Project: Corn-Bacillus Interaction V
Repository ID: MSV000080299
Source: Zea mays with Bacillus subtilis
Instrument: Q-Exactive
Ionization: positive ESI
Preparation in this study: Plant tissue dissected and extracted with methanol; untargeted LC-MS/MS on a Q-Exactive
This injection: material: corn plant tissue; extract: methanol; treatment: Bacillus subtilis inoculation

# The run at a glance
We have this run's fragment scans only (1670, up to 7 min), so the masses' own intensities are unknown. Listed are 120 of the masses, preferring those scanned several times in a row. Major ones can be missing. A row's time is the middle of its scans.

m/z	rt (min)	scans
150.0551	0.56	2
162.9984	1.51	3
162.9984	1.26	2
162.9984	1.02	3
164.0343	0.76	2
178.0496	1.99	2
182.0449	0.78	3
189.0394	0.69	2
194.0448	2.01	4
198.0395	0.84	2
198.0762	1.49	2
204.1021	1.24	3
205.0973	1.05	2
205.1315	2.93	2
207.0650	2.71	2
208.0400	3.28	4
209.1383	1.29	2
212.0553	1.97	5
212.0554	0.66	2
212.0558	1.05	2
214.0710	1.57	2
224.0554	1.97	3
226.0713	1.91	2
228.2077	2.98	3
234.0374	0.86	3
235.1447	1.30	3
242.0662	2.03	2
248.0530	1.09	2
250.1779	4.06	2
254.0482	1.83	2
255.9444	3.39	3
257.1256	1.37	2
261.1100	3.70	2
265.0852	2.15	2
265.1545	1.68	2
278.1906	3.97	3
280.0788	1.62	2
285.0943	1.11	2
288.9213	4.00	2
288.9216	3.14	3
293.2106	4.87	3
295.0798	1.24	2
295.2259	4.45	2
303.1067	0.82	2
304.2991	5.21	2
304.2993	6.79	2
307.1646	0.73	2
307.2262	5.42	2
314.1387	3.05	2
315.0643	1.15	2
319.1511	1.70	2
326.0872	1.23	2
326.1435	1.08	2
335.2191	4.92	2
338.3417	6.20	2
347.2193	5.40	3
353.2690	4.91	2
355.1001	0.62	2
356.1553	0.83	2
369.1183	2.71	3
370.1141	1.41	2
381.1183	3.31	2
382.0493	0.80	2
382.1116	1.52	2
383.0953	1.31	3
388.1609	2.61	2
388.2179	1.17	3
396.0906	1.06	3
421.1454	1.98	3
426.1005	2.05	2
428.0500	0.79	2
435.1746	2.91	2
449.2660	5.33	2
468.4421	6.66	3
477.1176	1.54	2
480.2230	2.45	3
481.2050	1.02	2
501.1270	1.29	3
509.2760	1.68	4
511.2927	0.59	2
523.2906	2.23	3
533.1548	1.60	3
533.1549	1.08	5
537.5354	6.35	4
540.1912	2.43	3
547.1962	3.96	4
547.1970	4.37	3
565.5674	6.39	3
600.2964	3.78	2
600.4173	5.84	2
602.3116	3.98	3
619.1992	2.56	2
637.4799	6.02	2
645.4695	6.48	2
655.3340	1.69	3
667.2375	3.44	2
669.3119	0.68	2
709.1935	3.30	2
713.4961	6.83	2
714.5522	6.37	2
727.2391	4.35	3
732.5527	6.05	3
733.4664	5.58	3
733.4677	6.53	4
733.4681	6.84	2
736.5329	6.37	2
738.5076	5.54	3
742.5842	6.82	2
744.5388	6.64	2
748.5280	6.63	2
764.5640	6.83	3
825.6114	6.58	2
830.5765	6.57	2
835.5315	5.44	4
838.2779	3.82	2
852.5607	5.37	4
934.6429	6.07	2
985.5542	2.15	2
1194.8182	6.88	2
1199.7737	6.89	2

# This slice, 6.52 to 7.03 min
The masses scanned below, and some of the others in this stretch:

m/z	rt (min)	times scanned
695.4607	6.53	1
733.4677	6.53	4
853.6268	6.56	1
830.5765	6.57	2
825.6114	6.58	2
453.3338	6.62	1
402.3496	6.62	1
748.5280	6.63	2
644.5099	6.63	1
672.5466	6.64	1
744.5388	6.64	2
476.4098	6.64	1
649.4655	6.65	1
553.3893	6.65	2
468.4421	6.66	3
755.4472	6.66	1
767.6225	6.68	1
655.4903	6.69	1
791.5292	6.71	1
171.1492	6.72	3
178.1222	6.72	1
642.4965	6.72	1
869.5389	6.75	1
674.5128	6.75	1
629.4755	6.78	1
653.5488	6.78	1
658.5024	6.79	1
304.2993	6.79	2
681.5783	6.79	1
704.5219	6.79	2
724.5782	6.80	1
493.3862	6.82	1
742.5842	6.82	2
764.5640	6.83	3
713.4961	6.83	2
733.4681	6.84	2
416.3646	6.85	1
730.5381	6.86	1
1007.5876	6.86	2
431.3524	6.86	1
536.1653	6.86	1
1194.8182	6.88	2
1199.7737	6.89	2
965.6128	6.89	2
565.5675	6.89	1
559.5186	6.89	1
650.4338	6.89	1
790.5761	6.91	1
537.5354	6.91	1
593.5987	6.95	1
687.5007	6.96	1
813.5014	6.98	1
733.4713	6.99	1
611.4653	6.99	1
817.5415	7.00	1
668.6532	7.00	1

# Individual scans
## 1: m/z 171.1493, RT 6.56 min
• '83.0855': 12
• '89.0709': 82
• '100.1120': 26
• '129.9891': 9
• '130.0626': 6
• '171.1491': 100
C9H19N2O+; most likely C9H18N2O as [M+H]+. No structure assigned.
Peaks:
- 171.1491: C9H19N2O+ (precursor)
- 100.1120: C6H14N+
- 89.0709: C3H9N2O+
- 83.0855: C6H11+
Ranked candidates for C9H18N2O [M+H]+:
- 0.23 1-Cyclohexyl-3-ethylurea, CCNC(=O)NC1CCCCC1
- 0.07 2-amino-N-cyclohexylpropanamide, CC(N)C(=O)NC1CCCCC1
- 0.70 none of these

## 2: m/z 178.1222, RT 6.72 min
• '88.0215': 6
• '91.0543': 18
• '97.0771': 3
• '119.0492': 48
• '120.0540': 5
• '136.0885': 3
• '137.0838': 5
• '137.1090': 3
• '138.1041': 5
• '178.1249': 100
Neutral losses: C3H9N to 119.0492. Low-mass fragments fit 91.0543 C7H7+. Possible markers: 91.0543 (benzyl or tropylium). Formula candidates: C11H16NO+, score 0.44. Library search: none.

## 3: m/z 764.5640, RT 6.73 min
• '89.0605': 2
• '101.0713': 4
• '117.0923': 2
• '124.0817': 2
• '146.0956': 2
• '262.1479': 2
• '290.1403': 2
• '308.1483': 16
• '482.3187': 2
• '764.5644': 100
Likely the lipid HexCer 36:2;O3 (C42H79NO9, [M+Na]+). This scan alone may not settle the call.
Peaks:
- 764.5644: C42H79NNaO9+ (precursor)
- 308.1483: C16H22NO5+
- 146.0956: C10H12N+

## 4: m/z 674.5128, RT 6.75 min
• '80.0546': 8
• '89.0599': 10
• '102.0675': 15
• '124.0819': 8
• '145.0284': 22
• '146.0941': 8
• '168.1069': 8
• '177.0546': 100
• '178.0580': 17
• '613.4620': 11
Low-mass fragments fit 89.0599 C4H9O2+. Formula: undetermined. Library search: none.

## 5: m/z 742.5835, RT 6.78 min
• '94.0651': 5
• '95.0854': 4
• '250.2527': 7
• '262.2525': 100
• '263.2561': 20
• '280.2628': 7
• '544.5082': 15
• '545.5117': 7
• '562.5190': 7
Comes out with scan 3, and the two masses fit one molecule, C42H79NO9, as [M+Na]+ there and [M+H]+ here. Lipid HexCer 36:2;O3 (C42H79NO9, [M+H]+); chains and positions are not fixed.
Peaks:
- 562.5190: C36H68NO3+
- 544.5082: C36H66NO2+
- 280.2628: C18H34NO+
- 262.2525: C18H32N+
- 250.2527: C17H32N+
- 95.0854: C7H11+
- 94.0651: C6H8N+

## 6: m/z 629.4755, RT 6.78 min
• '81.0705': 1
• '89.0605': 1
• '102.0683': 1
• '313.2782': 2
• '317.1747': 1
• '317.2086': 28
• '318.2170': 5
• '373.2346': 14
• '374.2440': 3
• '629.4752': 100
Best ion formula, uncertain: C37H66NaO6+.
Peaks:
- 629.4752: C37H66NaO6+ (precursor)
- 374.2440: C21H35NaO4+•
- 373.2346: C21H34NaO4+
- 317.2086: C18H30NaO3+
- 317.1747: C19H25O4+
- 81.0705: C6H9+

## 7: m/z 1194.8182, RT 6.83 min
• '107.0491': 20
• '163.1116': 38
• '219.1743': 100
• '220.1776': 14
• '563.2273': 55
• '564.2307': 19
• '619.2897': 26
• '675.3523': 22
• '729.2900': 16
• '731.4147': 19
[M+NH4]+ of C73H108O12, probably Antioxidant 1010, CC(C)(C)c1cc(CCC(=O)OCC(COC(=O)CCc2cc(C(C)(C)C)c(O)c(C(C)(C)C)c2)(COC(=O)CCc2cc(C(C)(C)C)c(O)c(C(C)(C)C)c2)COC(=O)CCc2cc(C(C)(C)C)c(O)c(C(C)(C)C)c2)cc(C(C)(C)C)c1O.
Peaks:
- 731.4147: C44H59O9+
- 729.2900: C41H45O12+
- 675.3523: C40H51O9+
- 219.1743: C15H23O+ (*Cc1cc(C(C)(C)C)c(O)c(C(C)(C)C)c1)
- 163.1116: C11H15O+
- 107.0491: C7H7O+ hydroxybenzyl
Ranked candidates for C73H108O12 [M+NH4]+:
- 0.84 Antioxidant 1010, CC(C)(C)c1cc(CCC(=O)OCC(COC(=O)CCc2cc(C(C)(C)C)c(O)c(C(C)(C)C)c2)(COC(=O)CCc2cc(C(C)(C)C)c(O)c(C(C)(C)C)c2)COC(=O)CCc2cc(C(C)(C)C)c(O)c(C(C)(C)C)c2)cc(C(C)(C)C)c1O
- 0.16 none of these

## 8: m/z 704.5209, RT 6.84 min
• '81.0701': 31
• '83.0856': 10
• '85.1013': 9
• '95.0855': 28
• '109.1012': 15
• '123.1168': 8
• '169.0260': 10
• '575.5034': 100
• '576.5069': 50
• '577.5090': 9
C38H75NO8P+; most likely C38H71O8P as [M+NH4]+. No structure assigned. Class: Glycerophospholipids.
Peaks:
- 575.5034: C37H67O4+
- 169.0260: C4H10O5P+
- 123.1168: C9H15+
- 109.1012: C8H13+
- 95.0855: C7H11+
- 85.1013: C6H13+
- 83.0856: C6H11+
- 81.0701: C6H9+

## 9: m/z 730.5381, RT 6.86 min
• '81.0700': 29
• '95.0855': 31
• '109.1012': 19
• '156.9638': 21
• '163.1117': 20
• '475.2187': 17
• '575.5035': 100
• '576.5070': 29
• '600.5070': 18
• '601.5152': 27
C40H77NO8P+; most likely C40H76NO8P as [M+H]+. No structure assigned. Class: Glycerophospholipids. This scan alone may not settle the call.
Peaks:
- 575.5035: C37H67O4+
- 163.1117: C11H15O+
- 109.1012: C8H13+
- 95.0855: C7H11+
- 81.0700: C6H9+
Ranked candidates for C40H76NO8P [M+H]+:
- 0.09 PE-NMe(18:2(9Z,12Z)/16:0), CCCCCC=CCC=CCCCCCCCC(=O)OCC(COP(=O)(O)OCCNC)OC(=O)CCCCCCCCCCCCCCC
- 0.05 PE-NMe(16:0/18:2(9Z,12Z)), CCCCCC=CCC=CCCCCCCCC(=O)OC(COC(=O)CCCCCCCCCCCCCCC)COP(=O)(O)OCCNC
- 0.86 none of these

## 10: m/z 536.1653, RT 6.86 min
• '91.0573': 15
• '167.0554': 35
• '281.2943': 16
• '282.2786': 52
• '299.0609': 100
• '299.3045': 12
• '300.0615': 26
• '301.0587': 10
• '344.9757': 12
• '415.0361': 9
Likely siloxane background ion.

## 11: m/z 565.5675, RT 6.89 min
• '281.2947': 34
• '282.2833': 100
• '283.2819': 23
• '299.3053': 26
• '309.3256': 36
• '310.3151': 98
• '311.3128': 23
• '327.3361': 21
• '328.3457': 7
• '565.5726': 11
Composition C36H73N2O2+; not identified further. This scan alone may not settle the call. Much of the strong signal is not assigned to this ion.

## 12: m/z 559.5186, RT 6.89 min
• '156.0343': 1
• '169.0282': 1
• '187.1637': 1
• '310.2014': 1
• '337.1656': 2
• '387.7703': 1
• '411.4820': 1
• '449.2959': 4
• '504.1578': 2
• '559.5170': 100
Composition C34H68N2NaO2+; not identified further. Another ion of the same compound would help confirm this.

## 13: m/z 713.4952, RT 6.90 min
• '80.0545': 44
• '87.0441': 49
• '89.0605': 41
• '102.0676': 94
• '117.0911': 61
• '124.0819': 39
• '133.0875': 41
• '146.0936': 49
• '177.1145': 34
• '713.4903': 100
Best ion formula, uncertain: C39H71NO8P+. The selected precursor is its M+1 isotope peak.

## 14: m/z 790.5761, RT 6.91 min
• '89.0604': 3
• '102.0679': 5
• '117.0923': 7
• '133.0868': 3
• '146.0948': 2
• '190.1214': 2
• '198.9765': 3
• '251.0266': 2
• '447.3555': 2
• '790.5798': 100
Low-mass fragments fit 89.0604 C4H9O2+. Possible markers: 89.0604 (polyethylene glycol unit). Formula: undetermined. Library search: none.

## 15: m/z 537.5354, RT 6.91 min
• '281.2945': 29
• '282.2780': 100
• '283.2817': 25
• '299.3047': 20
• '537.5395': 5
Composition C34H69N2O2+; not identified further.

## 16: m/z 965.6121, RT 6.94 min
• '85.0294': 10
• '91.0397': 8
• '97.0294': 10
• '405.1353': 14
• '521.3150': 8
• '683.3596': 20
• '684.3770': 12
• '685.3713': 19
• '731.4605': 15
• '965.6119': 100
Best ion formula, uncertain: C51H91NaO13P+. This scan alone may not settle the call.

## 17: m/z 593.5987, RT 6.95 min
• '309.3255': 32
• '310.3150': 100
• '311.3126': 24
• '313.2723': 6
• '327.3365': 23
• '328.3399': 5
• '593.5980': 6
Best ion formula, uncertain: C38H77N2O2+. The call may need more than this one scan. Much of the strong signal is not assigned to this ion.

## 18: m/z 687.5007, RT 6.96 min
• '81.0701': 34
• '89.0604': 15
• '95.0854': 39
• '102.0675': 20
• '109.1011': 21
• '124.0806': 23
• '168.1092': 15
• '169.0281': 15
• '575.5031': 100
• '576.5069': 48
Low-mass fragments fit 109.1011 C8H13+, 95.0854 C7H11+, 81.0701 C6H9+. Formula: undetermined. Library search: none.

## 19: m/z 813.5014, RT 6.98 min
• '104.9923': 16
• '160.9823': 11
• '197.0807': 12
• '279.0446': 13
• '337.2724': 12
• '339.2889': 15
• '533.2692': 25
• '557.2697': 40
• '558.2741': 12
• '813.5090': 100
Formula: undetermined. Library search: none.

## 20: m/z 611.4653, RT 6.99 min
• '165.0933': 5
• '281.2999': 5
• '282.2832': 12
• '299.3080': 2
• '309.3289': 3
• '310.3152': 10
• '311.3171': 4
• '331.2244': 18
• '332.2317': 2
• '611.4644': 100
Best ion formula, uncertain: C37H64NaO5+.

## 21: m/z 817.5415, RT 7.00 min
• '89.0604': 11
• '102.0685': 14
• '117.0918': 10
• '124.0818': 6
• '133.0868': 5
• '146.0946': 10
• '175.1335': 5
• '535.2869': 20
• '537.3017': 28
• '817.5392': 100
Formula: undetermined. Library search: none.

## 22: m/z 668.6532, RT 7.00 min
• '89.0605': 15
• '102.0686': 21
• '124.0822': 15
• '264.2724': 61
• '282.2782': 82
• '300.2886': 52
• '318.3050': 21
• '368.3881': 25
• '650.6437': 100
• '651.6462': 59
C42H86NO4+; most likely C42H85NO4 as [M+H]+. No structure assigned. This scan alone may not settle the call.
Peaks:
- 650.6437: C42H84NO3+
- 368.3881: C24H50NO+
- 300.2886: C18H38NO2+
- 282.2782: C18H36NO+

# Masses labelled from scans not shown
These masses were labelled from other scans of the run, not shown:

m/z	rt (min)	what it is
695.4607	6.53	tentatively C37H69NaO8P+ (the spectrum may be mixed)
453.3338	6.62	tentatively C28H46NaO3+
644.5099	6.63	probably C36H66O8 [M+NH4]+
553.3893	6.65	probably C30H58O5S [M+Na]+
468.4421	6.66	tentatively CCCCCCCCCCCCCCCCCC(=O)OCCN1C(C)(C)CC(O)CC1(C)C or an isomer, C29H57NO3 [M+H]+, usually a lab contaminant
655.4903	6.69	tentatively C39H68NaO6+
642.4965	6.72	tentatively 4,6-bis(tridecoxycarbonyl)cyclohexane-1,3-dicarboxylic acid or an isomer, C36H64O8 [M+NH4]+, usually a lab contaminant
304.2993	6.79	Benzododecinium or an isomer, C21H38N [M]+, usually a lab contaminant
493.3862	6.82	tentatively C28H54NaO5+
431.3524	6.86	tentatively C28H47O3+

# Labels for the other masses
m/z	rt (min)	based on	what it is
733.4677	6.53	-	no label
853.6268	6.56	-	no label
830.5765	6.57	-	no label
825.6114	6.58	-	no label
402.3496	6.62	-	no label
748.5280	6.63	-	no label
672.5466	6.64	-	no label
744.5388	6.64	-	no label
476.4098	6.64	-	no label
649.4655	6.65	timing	probably [M+Na]+ of the molecule that gives 644.5099 (C36H66O8)
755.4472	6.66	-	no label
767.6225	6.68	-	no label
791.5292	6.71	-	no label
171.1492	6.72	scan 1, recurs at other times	probably C9H18N2O [M+H]+ (perhaps background, or a peak's tail)
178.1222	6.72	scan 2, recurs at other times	no label (perhaps background, or a peak's tail)
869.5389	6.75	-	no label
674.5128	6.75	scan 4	no label
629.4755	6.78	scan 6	tentatively C37H66NaO6+
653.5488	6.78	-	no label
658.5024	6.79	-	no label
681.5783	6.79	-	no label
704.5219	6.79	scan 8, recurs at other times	probably C38H71O8P [M+NH4]+ (perhaps background, or a peak's tail)
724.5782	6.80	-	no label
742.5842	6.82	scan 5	HexCer 36:2;O3, C42H79NO9 [M+H]+
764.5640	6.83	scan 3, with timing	probably [M+Na]+ of the molecule that gives 742.5842 (HexCer 36:2;O3)
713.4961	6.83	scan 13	perhaps an isotope peak of C39H71NO8P+
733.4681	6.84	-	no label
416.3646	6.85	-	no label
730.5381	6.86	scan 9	probably C40H76NO8P [M+H]+
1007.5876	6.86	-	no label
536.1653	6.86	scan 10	probably a siloxane background ion
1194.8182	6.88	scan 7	likely Antioxidant 1010, C73H108O12 [M+NH4]+, usually a lab contaminant
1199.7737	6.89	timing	probably [M+Na]+ of the molecule that gives 1194.8182 (likely Antioxidant 1010), usually a lab contaminant
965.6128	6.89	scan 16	tentatively C51H91NaO13P+
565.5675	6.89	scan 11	probably C36H73N2O2+ (the spectrum may be mixed)
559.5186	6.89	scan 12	probably C34H68N2NaO2+
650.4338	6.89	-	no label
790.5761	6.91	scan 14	no label
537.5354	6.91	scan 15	probably C34H69N2O2+
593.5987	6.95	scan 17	tentatively C38H77N2O2+ (the spectrum may be mixed)
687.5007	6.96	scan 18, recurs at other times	no label (perhaps background, or a peak's tail)
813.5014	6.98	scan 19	no label
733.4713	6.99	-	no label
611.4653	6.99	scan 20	tentatively C37H64NaO5+
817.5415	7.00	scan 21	no label
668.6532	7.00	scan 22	probably C42H85NO4 [M+H]+

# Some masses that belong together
- At 6.63 min, 2 masses probably come from one molecule, C36H66O8: 644.5099 [M+NH4]+ and 649.4655 [M+Na]+.
- At 6.82 min, 2 masses probably come from one molecule, HexCer 36:2;O3 (C42H79NO9): 742.5842 [M+H]+ and 764.5640 [M+Na]+.
- At 6.88 min, 2 masses probably come from one molecule, likely Antioxidant 1010 (C73H108O12), usually a lab contaminant: 1194.8182 [M+NH4]+ and 1199.7737 [M+Na]+.